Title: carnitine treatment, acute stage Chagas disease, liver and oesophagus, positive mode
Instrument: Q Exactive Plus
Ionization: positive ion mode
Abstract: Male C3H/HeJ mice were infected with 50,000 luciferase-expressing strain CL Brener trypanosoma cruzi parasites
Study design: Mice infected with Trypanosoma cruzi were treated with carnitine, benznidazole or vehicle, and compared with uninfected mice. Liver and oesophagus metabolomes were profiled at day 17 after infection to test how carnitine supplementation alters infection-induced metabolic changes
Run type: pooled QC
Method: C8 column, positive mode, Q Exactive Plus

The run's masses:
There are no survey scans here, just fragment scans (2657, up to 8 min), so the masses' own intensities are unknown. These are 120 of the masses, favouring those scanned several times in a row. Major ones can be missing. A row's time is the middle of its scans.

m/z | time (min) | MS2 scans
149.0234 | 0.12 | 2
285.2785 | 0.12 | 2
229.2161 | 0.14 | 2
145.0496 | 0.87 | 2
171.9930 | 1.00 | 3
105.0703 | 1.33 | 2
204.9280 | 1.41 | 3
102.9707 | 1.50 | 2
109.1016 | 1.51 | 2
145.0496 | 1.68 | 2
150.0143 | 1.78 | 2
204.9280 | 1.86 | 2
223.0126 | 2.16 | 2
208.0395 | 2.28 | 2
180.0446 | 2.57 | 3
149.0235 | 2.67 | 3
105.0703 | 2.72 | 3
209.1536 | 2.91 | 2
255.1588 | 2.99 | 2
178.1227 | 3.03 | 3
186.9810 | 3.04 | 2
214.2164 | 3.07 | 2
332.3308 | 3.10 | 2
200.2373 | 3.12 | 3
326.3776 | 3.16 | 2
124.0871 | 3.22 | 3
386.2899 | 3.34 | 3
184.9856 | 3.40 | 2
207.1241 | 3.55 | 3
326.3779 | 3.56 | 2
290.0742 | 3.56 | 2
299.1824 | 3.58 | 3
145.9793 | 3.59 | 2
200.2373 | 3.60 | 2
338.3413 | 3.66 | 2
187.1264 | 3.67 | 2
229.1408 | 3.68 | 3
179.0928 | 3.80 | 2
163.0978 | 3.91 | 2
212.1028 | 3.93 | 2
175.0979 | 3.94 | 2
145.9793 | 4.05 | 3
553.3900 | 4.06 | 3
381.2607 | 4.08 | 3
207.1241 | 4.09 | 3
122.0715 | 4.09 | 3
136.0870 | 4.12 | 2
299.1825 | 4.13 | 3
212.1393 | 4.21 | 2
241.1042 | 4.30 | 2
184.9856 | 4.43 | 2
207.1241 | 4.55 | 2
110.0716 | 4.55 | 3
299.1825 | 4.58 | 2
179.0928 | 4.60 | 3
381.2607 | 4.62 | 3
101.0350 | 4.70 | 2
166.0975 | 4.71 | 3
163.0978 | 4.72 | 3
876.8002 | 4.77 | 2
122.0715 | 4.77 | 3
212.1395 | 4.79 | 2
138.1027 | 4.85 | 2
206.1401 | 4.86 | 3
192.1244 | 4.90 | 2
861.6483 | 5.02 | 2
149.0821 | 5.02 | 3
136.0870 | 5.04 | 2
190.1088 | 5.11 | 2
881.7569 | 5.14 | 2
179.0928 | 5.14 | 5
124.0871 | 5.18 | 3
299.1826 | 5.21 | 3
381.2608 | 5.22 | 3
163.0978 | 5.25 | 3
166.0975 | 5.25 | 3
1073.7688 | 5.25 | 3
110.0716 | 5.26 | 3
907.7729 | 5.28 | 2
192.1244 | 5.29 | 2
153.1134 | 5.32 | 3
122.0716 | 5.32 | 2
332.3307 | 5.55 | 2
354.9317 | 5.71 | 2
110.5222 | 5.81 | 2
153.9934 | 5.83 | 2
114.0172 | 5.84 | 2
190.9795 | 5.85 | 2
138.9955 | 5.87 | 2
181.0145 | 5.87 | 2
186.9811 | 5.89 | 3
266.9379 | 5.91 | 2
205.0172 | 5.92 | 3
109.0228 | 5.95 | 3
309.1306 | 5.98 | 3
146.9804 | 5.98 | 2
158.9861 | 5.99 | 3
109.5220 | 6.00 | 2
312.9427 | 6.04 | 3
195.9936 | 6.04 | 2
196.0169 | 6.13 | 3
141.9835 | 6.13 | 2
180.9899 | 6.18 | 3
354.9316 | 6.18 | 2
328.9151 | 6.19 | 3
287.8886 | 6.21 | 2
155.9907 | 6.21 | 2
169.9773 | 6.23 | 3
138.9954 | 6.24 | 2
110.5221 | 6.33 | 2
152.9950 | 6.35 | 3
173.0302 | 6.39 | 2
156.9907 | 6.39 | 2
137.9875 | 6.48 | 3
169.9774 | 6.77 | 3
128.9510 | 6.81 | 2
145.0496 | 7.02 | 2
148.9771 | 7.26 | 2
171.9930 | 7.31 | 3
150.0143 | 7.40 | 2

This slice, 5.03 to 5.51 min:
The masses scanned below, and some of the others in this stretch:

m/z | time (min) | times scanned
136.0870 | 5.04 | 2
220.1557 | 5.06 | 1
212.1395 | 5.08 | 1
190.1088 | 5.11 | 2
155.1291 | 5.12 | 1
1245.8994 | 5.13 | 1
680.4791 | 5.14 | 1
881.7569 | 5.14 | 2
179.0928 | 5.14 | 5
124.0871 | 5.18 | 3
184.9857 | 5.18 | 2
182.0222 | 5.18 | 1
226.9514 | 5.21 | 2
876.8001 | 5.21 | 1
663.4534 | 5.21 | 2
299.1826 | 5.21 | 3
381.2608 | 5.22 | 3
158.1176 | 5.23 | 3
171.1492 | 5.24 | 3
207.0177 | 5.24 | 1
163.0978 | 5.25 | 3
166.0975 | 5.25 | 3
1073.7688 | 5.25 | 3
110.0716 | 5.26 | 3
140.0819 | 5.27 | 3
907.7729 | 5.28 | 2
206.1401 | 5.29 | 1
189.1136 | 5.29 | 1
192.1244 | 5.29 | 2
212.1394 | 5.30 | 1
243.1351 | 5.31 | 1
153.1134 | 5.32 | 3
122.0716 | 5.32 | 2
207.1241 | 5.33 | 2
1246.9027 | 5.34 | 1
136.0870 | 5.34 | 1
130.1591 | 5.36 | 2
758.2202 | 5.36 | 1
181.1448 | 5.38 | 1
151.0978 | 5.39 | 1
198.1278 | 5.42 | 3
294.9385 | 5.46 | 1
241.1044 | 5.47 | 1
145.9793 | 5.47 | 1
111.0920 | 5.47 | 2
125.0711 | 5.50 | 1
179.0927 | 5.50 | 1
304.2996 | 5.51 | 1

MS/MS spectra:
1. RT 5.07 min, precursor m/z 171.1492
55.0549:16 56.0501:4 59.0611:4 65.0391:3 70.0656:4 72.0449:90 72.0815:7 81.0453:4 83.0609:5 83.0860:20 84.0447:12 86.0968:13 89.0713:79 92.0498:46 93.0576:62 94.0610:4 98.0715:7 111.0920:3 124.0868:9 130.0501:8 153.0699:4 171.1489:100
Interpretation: Likely formula C9H18N2O ([M+H]+, ion C9H19N2O+). Estimated probability 0.90.
Annotated peaks: 55.0549 = C4H7+; 56.0501 = C3H6N+; 59.0611 = C2H7N2+; 70.0656 = C4H8N+; 72.0449 = C3H6NO+ loss of C6H13N; 72.0815 = C4H10N+ loss of C5H9NO; 83.0609 = C4H7N2+ loss of C5H12O; 83.0860 = C6H11+ loss of C3H8N2O; 84.0447 = C4H6NO+ loss of C5H13N; 86.0968 = C5H12N+ loss of C4H7NO; 89.0713 = C3H9N2O+ loss of C6H10; 92.0498 = C6H6N+; 93.0576 = C6H7N+•; 171.1489 = precursor
Chance of each structure for C9H18N2O [M+H]+: 3-Cyclohexyl-1,1-dimethylurea, CN(C)C(=O)NC1CCCCC1, p=36%; other, p=64%

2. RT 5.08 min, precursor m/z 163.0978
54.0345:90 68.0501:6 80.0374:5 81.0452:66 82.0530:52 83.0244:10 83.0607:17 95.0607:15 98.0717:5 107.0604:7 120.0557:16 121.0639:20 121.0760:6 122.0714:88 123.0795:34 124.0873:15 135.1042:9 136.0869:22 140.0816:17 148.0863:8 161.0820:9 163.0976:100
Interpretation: The ion is C8H11N4+. Estimated probability 1.00.
Annotated peaks: 54.0345 = C3H4N+; 68.0501 = C4H6N+ loss of C4H5N3; 81.0452 = C4H5N2+ loss of C4H6N2; 83.0607 = C4H7N2+ loss of C4H4N2; 95.0607 = C5H7N2+ loss of C3H4N2; 98.0717 = C4H8N3+ loss of C4H3N; 107.0604 = C6H7N2+ loss of C2H4N2; 120.0557 = C6H6N3+ loss of C2H5N; 121.0639 = C6H7N3+•; 121.0760 = C7H9N2+ loss of CH2N2; 122.0714 = C6H8N3+ loss of C2H3N; 123.0795 = C6H9N3+•; 124.0873 = C6H10N3+ loss of C2HN; 136.0869 = C7H10N3+ loss of HCN; 163.0976 = precursor

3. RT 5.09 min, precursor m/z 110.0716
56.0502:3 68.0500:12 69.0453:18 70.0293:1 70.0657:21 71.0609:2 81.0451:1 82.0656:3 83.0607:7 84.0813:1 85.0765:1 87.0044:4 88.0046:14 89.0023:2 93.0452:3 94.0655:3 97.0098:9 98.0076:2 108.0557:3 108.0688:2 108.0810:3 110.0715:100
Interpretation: The ion is C5H8N3+. Estimated probability 1.00.
Annotated peaks: 56.0502 = C3H6N+ loss of C2H2N2; 68.0500 = C4H6N+ loss of CH2N2; 69.0453 = C3H5N2+ loss of C2H3N; 70.0657 = C4H8N+ loss of CN2; 71.0609 = C3H7N2+ loss of C2HN; 81.0451 = C4H5N2+ loss of CH3N; 83.0607 = C4H7N2+ loss of HCN; 93.0452 = C5H5N2+ loss of NH3

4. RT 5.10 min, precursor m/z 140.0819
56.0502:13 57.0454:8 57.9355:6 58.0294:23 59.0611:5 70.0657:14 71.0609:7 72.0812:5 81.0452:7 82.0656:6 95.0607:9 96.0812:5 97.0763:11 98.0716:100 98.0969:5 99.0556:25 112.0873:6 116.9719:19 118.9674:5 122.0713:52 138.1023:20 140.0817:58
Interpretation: The ion is C6H10N3O+. Estimated probability 0.99.
Annotated peaks: 56.0502 = C3H6N+ loss of C3H4N2O; 57.0454 = C2H5N2+ loss of C4H5NO; 58.0294 = C2H4NO+ loss of C4H6N2; 59.0611 = C2H7N2+ loss of C4H3NO; 70.0657 = C4H8N+ loss of C2H2N2O; 71.0609 = C3H7N2+ loss of C3H3NO; 72.0812 = C4H10N+ loss of C2N2O; 81.0452 = C4H5N2+ loss of C2H5NO; 82.0656 = C5H8N+ loss of CH2N2O; 95.0607 = C5H7N2+ loss of CH3NO; 97.0763 = C5H9N2+ loss of HNCO; 98.0716 = C4H8N3+ loss of C2H2O; 99.0556 = C4H7N2O+ loss of C2H3N; 112.0873 = C5H10N3+ loss of CO; 122.0713 = C6H8N3+ loss of H2O; 140.0817 = precursor

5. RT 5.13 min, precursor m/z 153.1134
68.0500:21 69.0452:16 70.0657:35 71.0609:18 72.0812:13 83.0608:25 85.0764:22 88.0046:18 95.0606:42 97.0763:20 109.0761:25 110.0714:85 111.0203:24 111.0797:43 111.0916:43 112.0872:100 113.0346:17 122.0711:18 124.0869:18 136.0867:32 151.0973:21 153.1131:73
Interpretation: The ion is C7H13N4+. Estimated probability 0.98.
Annotated peaks: 68.0500 = C4H6N+ loss of C3H7N3; 69.0452 = C3H5N2+ loss of C4H8N2; 70.0657 = C4H8N+ loss of C3H5N3; 71.0609 = C3H7N2+ loss of C4H6N2; 72.0812 = C4H10N+ loss of C3H3N3; 83.0608 = C4H7N2+ loss of C3H6N2; 85.0764 = C4H9N2+ loss of C3H4N2; 95.0606 = C5H7N2+ loss of C2H6N2; 97.0763 = C5H9N2+ loss of C2H4N2; 109.0761 = C6H9N2+ loss of CH4N2; 110.0714 = C5H8N3+ loss of C2H5N; 111.0916 = C6H11N2+ loss of CH2N2; 112.0872 = C5H10N3+ loss of C2H3N; 122.0711 = C6H8N3+ loss of CH5N; 124.0869 = C6H10N3+ loss of CH3N; 136.0867 = C7H10N3+ loss of NH3; 153.1131 = precursor

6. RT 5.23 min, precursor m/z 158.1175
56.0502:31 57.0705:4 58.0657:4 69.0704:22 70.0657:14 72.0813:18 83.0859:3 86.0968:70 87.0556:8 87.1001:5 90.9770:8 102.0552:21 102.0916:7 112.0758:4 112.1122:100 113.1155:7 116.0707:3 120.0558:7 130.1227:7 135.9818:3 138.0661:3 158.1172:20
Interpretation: Likely formula C8H15NO2 ([M+H]+, ion C8H16NO2+). Estimated probability 0.86.
Annotated peaks: 56.0502 = C3H6N+; 69.0704 = C5H9+ loss of C3H7NO2; 70.0657 = C4H8N+ loss of C4H8O2; 72.0813 = C4H10N+ loss of C4H6O2; 86.0968 = C5H12N+ loss of C3H4O2; 102.0552 = C4H8NO2+ loss of C4H8; 102.0916 = C5H12NO+ loss of C3H4O; 112.1122 = C7H14N+ loss of CH2O2; 130.1227 = C7H16NO+ loss of CO; 158.1172 = precursor
Chance of each structure for C8H15NO2 [M+H]+: 2-(ethenylamino)-4-methylpentanoic acid, C=CNC(CC(C)C)C(=O)O, p=13%; 2-methyl-4-(2-methylpropyl)-1,3-oxazolidin-5-one, CC(C)CC1NC(C)OC1=O, p=4%; other, p=83%

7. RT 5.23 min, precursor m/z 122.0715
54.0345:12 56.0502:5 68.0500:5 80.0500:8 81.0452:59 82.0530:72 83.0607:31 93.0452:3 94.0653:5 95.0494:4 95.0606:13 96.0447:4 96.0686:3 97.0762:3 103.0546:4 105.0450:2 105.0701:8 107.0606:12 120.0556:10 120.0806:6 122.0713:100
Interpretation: The ion is C6H8N3+. Estimated probability 0.99.
Annotated peaks: 54.0345 = C3H4N+ loss of C3H4N2; 56.0502 = C3H6N+ loss of C3H2N2; 68.0500 = C4H6N+ loss of C2H2N2; 80.0500 = C5H6N+ loss of CH2N2; 81.0452 = C4H5N2+ loss of C2H3N; 83.0607 = C4H7N2+ loss of C2HN; 95.0606 = C5H7N2+ loss of HCN; 122.0713 = precursor

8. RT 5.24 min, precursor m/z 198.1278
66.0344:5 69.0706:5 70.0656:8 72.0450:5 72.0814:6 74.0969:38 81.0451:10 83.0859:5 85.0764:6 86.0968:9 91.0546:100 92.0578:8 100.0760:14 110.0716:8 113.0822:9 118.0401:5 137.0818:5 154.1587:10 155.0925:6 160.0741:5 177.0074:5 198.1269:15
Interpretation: The ion is C14H16N+. Estimated probability 1.00.
Annotated peaks: 66.0344 = C4H4N+; 69.0706 = C5H9+; 70.0656 = C4H8N+; 72.0814 = C4H10N+; 83.0859 = C6H11+; 91.0546 = C7H7+; 198.1269 = precursor

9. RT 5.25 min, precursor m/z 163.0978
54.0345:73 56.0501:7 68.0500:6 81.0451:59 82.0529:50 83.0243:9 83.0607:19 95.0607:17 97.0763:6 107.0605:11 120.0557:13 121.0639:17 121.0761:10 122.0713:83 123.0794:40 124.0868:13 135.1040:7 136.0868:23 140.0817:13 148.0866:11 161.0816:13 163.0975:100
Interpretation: The ion is C8H11N4+. Estimated probability 1.00.
Annotated peaks: 54.0345 = C3H4N+; 56.0501 = C3H6N+; 68.0500 = C4H6N+ loss of C4H5N3; 81.0451 = C4H5N2+ loss of C4H6N2; 83.0607 = C4H7N2+ loss of C4H4N2; 95.0607 = C5H7N2+ loss of C3H4N2; 97.0763 = C5H9N2+ loss of C3H2N2; 107.0605 = C6H7N2+ loss of C2H4N2; 120.0557 = C6H6N3+ loss of C2H5N; 121.0639 = C6H7N3+•; 121.0761 = C7H9N2+ loss of CH2N2; 122.0713 = C6H8N3+ loss of C2H3N; 123.0794 = C6H9N3+•; 124.0868 = C6H10N3+ loss of C2HN; 136.0868 = C7H10N3+ loss of HCN; 163.0975 = precursor

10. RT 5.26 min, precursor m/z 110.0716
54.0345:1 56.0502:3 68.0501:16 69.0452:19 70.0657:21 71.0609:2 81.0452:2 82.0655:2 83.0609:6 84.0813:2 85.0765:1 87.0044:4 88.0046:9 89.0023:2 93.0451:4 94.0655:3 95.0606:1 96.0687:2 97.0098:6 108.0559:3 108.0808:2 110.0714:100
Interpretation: The ion is C5H8N3+. Estimated probability 1.00.
Annotated peaks: 54.0345 = C3H4N+ loss of C2H4N2; 56.0502 = C3H6N+ loss of C2H2N2; 68.0501 = C4H6N+ loss of CH2N2; 69.0452 = C3H5N2+ loss of C2H3N; 70.0657 = C4H8N+ loss of CN2; 71.0609 = C3H7N2+ loss of C2HN; 81.0452 = C4H5N2+ loss of CH3N; 83.0609 = C4H7N2+ loss of HCN; 93.0451 = C5H5N2+ loss of NH3

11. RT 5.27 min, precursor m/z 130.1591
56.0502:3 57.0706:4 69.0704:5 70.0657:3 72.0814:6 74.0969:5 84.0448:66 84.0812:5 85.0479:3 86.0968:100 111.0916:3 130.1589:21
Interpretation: The ion is C8H20N+. Estimated probability 0.98. Class: Organonitrogen compounds.
Annotated peaks: 57.0706 = C4H9+ loss of C4H11N; 69.0704 = C5H9+; 72.0814 = C4H10N+ loss of C4H10; 74.0969 = C4H12N+ loss of C4H8; 86.0968 = C5H12N+ loss of C3H8; 130.1589 = precursor

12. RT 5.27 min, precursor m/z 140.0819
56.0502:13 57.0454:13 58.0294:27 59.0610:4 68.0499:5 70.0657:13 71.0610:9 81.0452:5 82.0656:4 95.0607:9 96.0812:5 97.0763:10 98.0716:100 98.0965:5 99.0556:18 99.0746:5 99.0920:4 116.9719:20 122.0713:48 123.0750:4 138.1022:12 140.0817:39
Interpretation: The ion is C6H10N3O+. Estimated probability 0.99.
Annotated peaks: 56.0502 = C3H6N+ loss of C3H4N2O; 57.0454 = C2H5N2+ loss of C4H5NO; 58.0294 = C2H4NO+ loss of C4H6N2; 68.0499 = C4H6N+ loss of C2H4N2O; 70.0657 = C4H8N+ loss of C2H2N2O; 71.0610 = C3H7N2+ loss of C3H3NO; 81.0452 = C4H5N2+ loss of C2H5NO; 95.0607 = C5H7N2+ loss of CH3NO; 97.0763 = C5H9N2+ loss of HNCO; 98.0716 = C4H8N3+ loss of C2H2O; 99.0556 = C4H7N2O+ loss of C2H3N; 122.0713 = C6H8N3+ loss of H2O; 140.0817 = precursor

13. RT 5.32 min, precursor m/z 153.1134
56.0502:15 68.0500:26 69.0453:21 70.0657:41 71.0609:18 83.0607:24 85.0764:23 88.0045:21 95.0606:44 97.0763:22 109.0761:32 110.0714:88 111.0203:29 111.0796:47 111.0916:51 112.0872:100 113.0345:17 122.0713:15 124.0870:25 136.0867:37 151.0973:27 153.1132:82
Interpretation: The ion is C7H13N4+. Estimated probability 0.98.
Annotated peaks: 56.0502 = C3H6N+ loss of C4H7N3; 68.0500 = C4H6N+ loss of C3H7N3; 69.0453 = C3H5N2+ loss of C4H8N2; 70.0657 = C4H8N+ loss of C3H5N3; 71.0609 = C3H7N2+ loss of C4H6N2; 83.0607 = C4H7N2+ loss of C3H6N2; 85.0764 = C4H9N2+ loss of C3H4N2; 95.0606 = C5H7N2+ loss of C2H6N2; 97.0763 = C5H9N2+ loss of C2H4N2; 109.0761 = C6H9N2+ loss of CH4N2; 110.0714 = C5H8N3+ loss of C2H5N; 111.0916 = C6H11N2+ loss of CH2N2; 112.0872 = C5H10N3+ loss of C2H3N; 122.0713 = C6H8N3+ loss of CH5N; 124.0870 = C6H10N3+ loss of CH3N; 136.0867 = C7H10N3+ loss of NH3; 153.1132 = precursor

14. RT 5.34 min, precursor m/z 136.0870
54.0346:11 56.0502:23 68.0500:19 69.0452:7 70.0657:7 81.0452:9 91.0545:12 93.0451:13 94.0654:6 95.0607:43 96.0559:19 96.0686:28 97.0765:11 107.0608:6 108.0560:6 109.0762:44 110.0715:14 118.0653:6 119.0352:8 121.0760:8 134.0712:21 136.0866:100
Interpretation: The ion is C7H10N3+. Estimated probability 1.00.
Annotated peaks: 54.0346 = C3H4N+ loss of C4H6N2; 56.0502 = C3H6N+ loss of C4H4N2; 68.0500 = C4H6N+ loss of C3H4N2; 69.0452 = C3H5N2+ loss of C4H5N; 70.0657 = C4H8N+ loss of C3H2N2; 81.0452 = C4H5N2+ loss of C3H5N; 93.0451 = C5H5N2+ loss of C2H5N; 94.0654 = C6H8N+ loss of CH2N2; 95.0607 = C5H7N2+ loss of C2H3N; 96.0559 = C4H6N3+ loss of C3H4; 97.0765 = C5H9N2+ loss of C2HN; 107.0608 = C6H7N2+ loss of CH3N; 108.0560 = C5H6N3+ loss of C2H4; 109.0762 = C6H9N2+ loss of HCN; 110.0715 = C5H8N3+ loss of C2H2; 136.0866 = precursor

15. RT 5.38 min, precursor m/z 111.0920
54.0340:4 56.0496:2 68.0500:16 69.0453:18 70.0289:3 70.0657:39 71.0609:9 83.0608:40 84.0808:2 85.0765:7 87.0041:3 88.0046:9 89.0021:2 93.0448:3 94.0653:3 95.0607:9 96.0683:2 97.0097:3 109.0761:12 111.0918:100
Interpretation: The ion is C6H11N2+. Estimated probability 0.95.
Annotated peaks: 54.0340 = C3H4N+ loss of C3H7N; 56.0496 = C3H6N+ loss of C3H5N; 68.0500 = C4H6N+ loss of C2H5N; 69.0453 = C3H5N2+ loss of C3H6; 70.0657 = C4H8N+ loss of C2H3N; 71.0609 = C3H7N2+ loss of C3H4; 83.0608 = C4H7N2+ loss of C2H4; 84.0808 = C5H10N+ loss of HCN; 85.0765 = C4H9N2+ loss of C2H2; 94.0653 = C6H8N+ loss of NH3; 95.0607 = C5H7N2+ loss of CH4; 111.0918 = precursor

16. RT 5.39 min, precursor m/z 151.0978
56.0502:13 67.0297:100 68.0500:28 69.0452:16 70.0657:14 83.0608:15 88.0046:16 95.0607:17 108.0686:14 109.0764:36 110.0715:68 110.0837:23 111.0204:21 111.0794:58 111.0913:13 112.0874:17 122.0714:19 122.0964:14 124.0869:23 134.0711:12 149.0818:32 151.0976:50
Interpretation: The ion is C7H11N4+. Estimated probability 0.91.
Annotated peaks: 56.0502 = C3H6N+ loss of C4H5N3; 67.0297 = C3H3N2+ loss of C4H8N2; 68.0500 = C4H6N+ loss of C3H5N3; 69.0452 = C3H5N2+ loss of C4H6N2; 70.0657 = C4H8N+ loss of C3H3N3; 83.0608 = C4H7N2+ loss of C3H4N2; 95.0607 = C5H7N2+ loss of C2H4N2; 108.0686 = C6H8N2+•; 109.0764 = C6H9N2+ loss of CH2N2; 110.0715 = C5H8N3+ loss of C2H3N; 111.0913 = C6H11N2+ loss of CN2; 112.0874 = C5H10N3+ loss of C2HN; 122.0714 = C6H8N3+ loss of CH3N; 124.0869 = C6H10N3+ loss of HCN; 134.0711 = C7H8N3+ loss of NH3; 151.0976 = precursor

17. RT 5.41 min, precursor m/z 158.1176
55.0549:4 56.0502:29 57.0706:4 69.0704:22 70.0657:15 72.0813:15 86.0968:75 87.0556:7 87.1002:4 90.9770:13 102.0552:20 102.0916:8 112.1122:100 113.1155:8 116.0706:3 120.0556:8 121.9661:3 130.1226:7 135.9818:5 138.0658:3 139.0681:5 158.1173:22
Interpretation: Likely formula C8H15NO2 ([M+H]+, ion C8H16NO2+). Estimated probability 0.85.
Annotated peaks: 56.0502 = C3H6N+; 69.0704 = C5H9+ loss of C3H7NO2; 70.0657 = C4H8N+ loss of C4H8O2; 72.0813 = C4H10N+ loss of C4H6O2; 86.0968 = C5H12N+ loss of C3H4O2; 102.0552 = C4H8NO2+ loss of C4H8; 102.0916 = C5H12NO+ loss of C3H4O; 112.1122 = C7H14N+ loss of CH2O2; 130.1226 = C7H16NO+ loss of CO; 158.1173 = precursor
Chance of each structure for C8H15NO2 [M+H]+: 2-(ethenylamino)-4-methylpentanoic acid, C=CNC(CC(C)C)C(=O)O, p=13%; 2-methyl-4-(2-methylpropyl)-1,3-oxazolidin-5-one, CC(C)CC1NC(C)OC1=O, p=4%; other, p=83%

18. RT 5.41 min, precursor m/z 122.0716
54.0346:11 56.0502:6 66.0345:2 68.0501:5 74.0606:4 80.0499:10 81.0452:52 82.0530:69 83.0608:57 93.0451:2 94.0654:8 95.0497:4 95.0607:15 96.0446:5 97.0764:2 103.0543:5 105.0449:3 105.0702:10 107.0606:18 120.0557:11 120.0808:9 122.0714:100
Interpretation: The ion is C6H8N3+. Estimated probability 0.99.
Annotated peaks: 54.0346 = C3H4N+ loss of C3H4N2; 56.0502 = C3H6N+ loss of C3H2N2; 68.0501 = C4H6N+ loss of C2H2N2; 80.0499 = C5H6N+ loss of CH2N2; 81.0452 = C4H5N2+ loss of C2H3N; 83.0608 = C4H7N2+ loss of C2HN; 95.0607 = C5H7N2+ loss of HCN; 122.0714 = precursor

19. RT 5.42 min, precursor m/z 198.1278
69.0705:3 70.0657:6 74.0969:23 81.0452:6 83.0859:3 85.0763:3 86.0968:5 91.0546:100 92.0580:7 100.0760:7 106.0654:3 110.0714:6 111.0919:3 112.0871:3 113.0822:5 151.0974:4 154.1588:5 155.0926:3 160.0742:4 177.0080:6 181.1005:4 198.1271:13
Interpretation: The ion is C14H16N+. Estimated probability 1.00. Class: Benzene and substituted derivatives.
Annotated peaks: 70.0657 = C4H8N+; 91.0546 = C7H7+; 181.1005 = C14H13+ loss of NH3; 198.1271 = precursor

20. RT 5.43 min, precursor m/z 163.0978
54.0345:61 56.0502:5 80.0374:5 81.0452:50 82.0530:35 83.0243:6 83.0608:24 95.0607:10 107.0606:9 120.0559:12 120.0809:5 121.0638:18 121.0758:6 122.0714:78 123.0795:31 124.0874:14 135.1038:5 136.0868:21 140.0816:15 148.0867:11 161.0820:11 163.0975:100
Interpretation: The ion is C8H11N4+. Estimated probability 1.00.
Annotated peaks: 54.0345 = C3H4N+; 56.0502 = C3H6N+; 81.0452 = C4H5N2+ loss of C4H6N2; 83.0608 = C4H7N2+ loss of C4H4N2; 95.0607 = C5H7N2+ loss of C3H4N2; 107.0606 = C6H7N2+ loss of C2H4N2; 120.0559 = C6H6N3+ loss of C2H5N; 121.0638 = C6H7N3+•; 121.0758 = C7H9N2+ loss of CH2N2; 122.0714 = C6H8N3+ loss of C2H3N; 123.0795 = C6H9N3+•; 124.0874 = C6H10N3+ loss of C2HN; 136.0868 = C7H10N3+ loss of HCN; 163.0975 = precursor

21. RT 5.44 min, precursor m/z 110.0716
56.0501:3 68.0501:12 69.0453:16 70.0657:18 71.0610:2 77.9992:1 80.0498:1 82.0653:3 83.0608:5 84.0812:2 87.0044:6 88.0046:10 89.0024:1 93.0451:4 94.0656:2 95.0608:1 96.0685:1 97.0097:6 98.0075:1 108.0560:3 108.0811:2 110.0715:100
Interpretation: The ion is C5H8N3+. Estimated probability 1.00.
Annotated peaks: 56.0501 = C3H6N+ loss of C2H2N2; 68.0501 = C4H6N+ loss of CH2N2; 69.0453 = C3H5N2+ loss of C2H3N; 70.0657 = C4H8N+ loss of CN2; 71.0610 = C3H7N2+ loss of C2HN; 83.0608 = C4H7N2+ loss of HCN; 93.0451 = C5H5N2+ loss of NH3

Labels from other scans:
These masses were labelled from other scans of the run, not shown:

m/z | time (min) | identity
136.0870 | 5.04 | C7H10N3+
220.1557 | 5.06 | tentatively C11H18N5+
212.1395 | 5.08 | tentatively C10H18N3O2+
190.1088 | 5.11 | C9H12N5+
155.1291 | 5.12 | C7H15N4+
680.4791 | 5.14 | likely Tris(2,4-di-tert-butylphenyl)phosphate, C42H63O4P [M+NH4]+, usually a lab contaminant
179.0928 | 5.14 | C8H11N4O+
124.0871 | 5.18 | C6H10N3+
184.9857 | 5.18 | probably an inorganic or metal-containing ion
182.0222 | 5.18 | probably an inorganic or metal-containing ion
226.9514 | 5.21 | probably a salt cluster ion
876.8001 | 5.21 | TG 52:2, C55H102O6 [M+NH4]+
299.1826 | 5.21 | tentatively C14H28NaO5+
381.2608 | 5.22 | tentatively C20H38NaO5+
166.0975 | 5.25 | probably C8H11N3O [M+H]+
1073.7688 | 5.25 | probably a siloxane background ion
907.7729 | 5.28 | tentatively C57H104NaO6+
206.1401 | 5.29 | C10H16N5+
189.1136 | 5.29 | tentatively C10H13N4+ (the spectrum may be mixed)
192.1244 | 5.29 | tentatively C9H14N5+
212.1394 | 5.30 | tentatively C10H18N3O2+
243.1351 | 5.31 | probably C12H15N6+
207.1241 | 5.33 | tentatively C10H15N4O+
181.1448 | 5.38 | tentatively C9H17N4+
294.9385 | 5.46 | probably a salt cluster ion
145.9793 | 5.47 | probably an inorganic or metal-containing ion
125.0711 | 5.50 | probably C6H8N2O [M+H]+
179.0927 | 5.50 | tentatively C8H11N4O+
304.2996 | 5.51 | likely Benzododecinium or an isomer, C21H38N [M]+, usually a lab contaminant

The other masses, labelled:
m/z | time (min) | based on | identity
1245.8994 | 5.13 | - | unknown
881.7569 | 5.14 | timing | probably [M+Na]+ of the molecule that gives 876.8001 (TG 52:2)
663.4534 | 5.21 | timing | probably [M+H]+ of the molecule that gives 680.4791 (likely Tris(2,4-di-tert-butylphenyl)phosphate), usually a lab contaminant
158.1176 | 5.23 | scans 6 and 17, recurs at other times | probably C8H15NO2 [M+H]+ (perhaps background, or a peak's tail)
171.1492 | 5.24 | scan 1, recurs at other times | probably C9H18N2O [M+H]+ (perhaps background, or a peak's tail)
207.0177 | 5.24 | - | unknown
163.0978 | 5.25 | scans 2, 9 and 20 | C8H11N4+
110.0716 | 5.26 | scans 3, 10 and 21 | C5H8N3+
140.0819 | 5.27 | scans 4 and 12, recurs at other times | C6H10N3O+ (perhaps background, or a peak's tail)
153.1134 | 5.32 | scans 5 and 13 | C7H13N4+
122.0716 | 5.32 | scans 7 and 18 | C6H8N3+
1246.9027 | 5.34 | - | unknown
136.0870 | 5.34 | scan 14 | C7H10N3+
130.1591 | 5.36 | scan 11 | C8H20N+
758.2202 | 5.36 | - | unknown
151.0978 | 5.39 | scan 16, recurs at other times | C7H11N4+ (perhaps background, or a peak's tail)
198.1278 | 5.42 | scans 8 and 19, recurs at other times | C14H16N+ (perhaps background, or a peak's tail)
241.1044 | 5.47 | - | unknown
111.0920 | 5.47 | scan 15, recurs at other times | C6H11N2+ (perhaps background, or a peak's tail)

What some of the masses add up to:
- At 5.14 min, 2 masses probably come from one molecule, likely Tris(2,4-di-tert-butylphenyl)phosphate (C42H63O4P), usually a lab contaminant: 680.4791 [M+NH4]+ and 663.4534 [M+H]+.
- At 5.21 min, 2 masses probably come from one molecule, TG 52:2 (C55H102O6): 876.8001 [M+NH4]+ and 881.7569 [M+Na]+.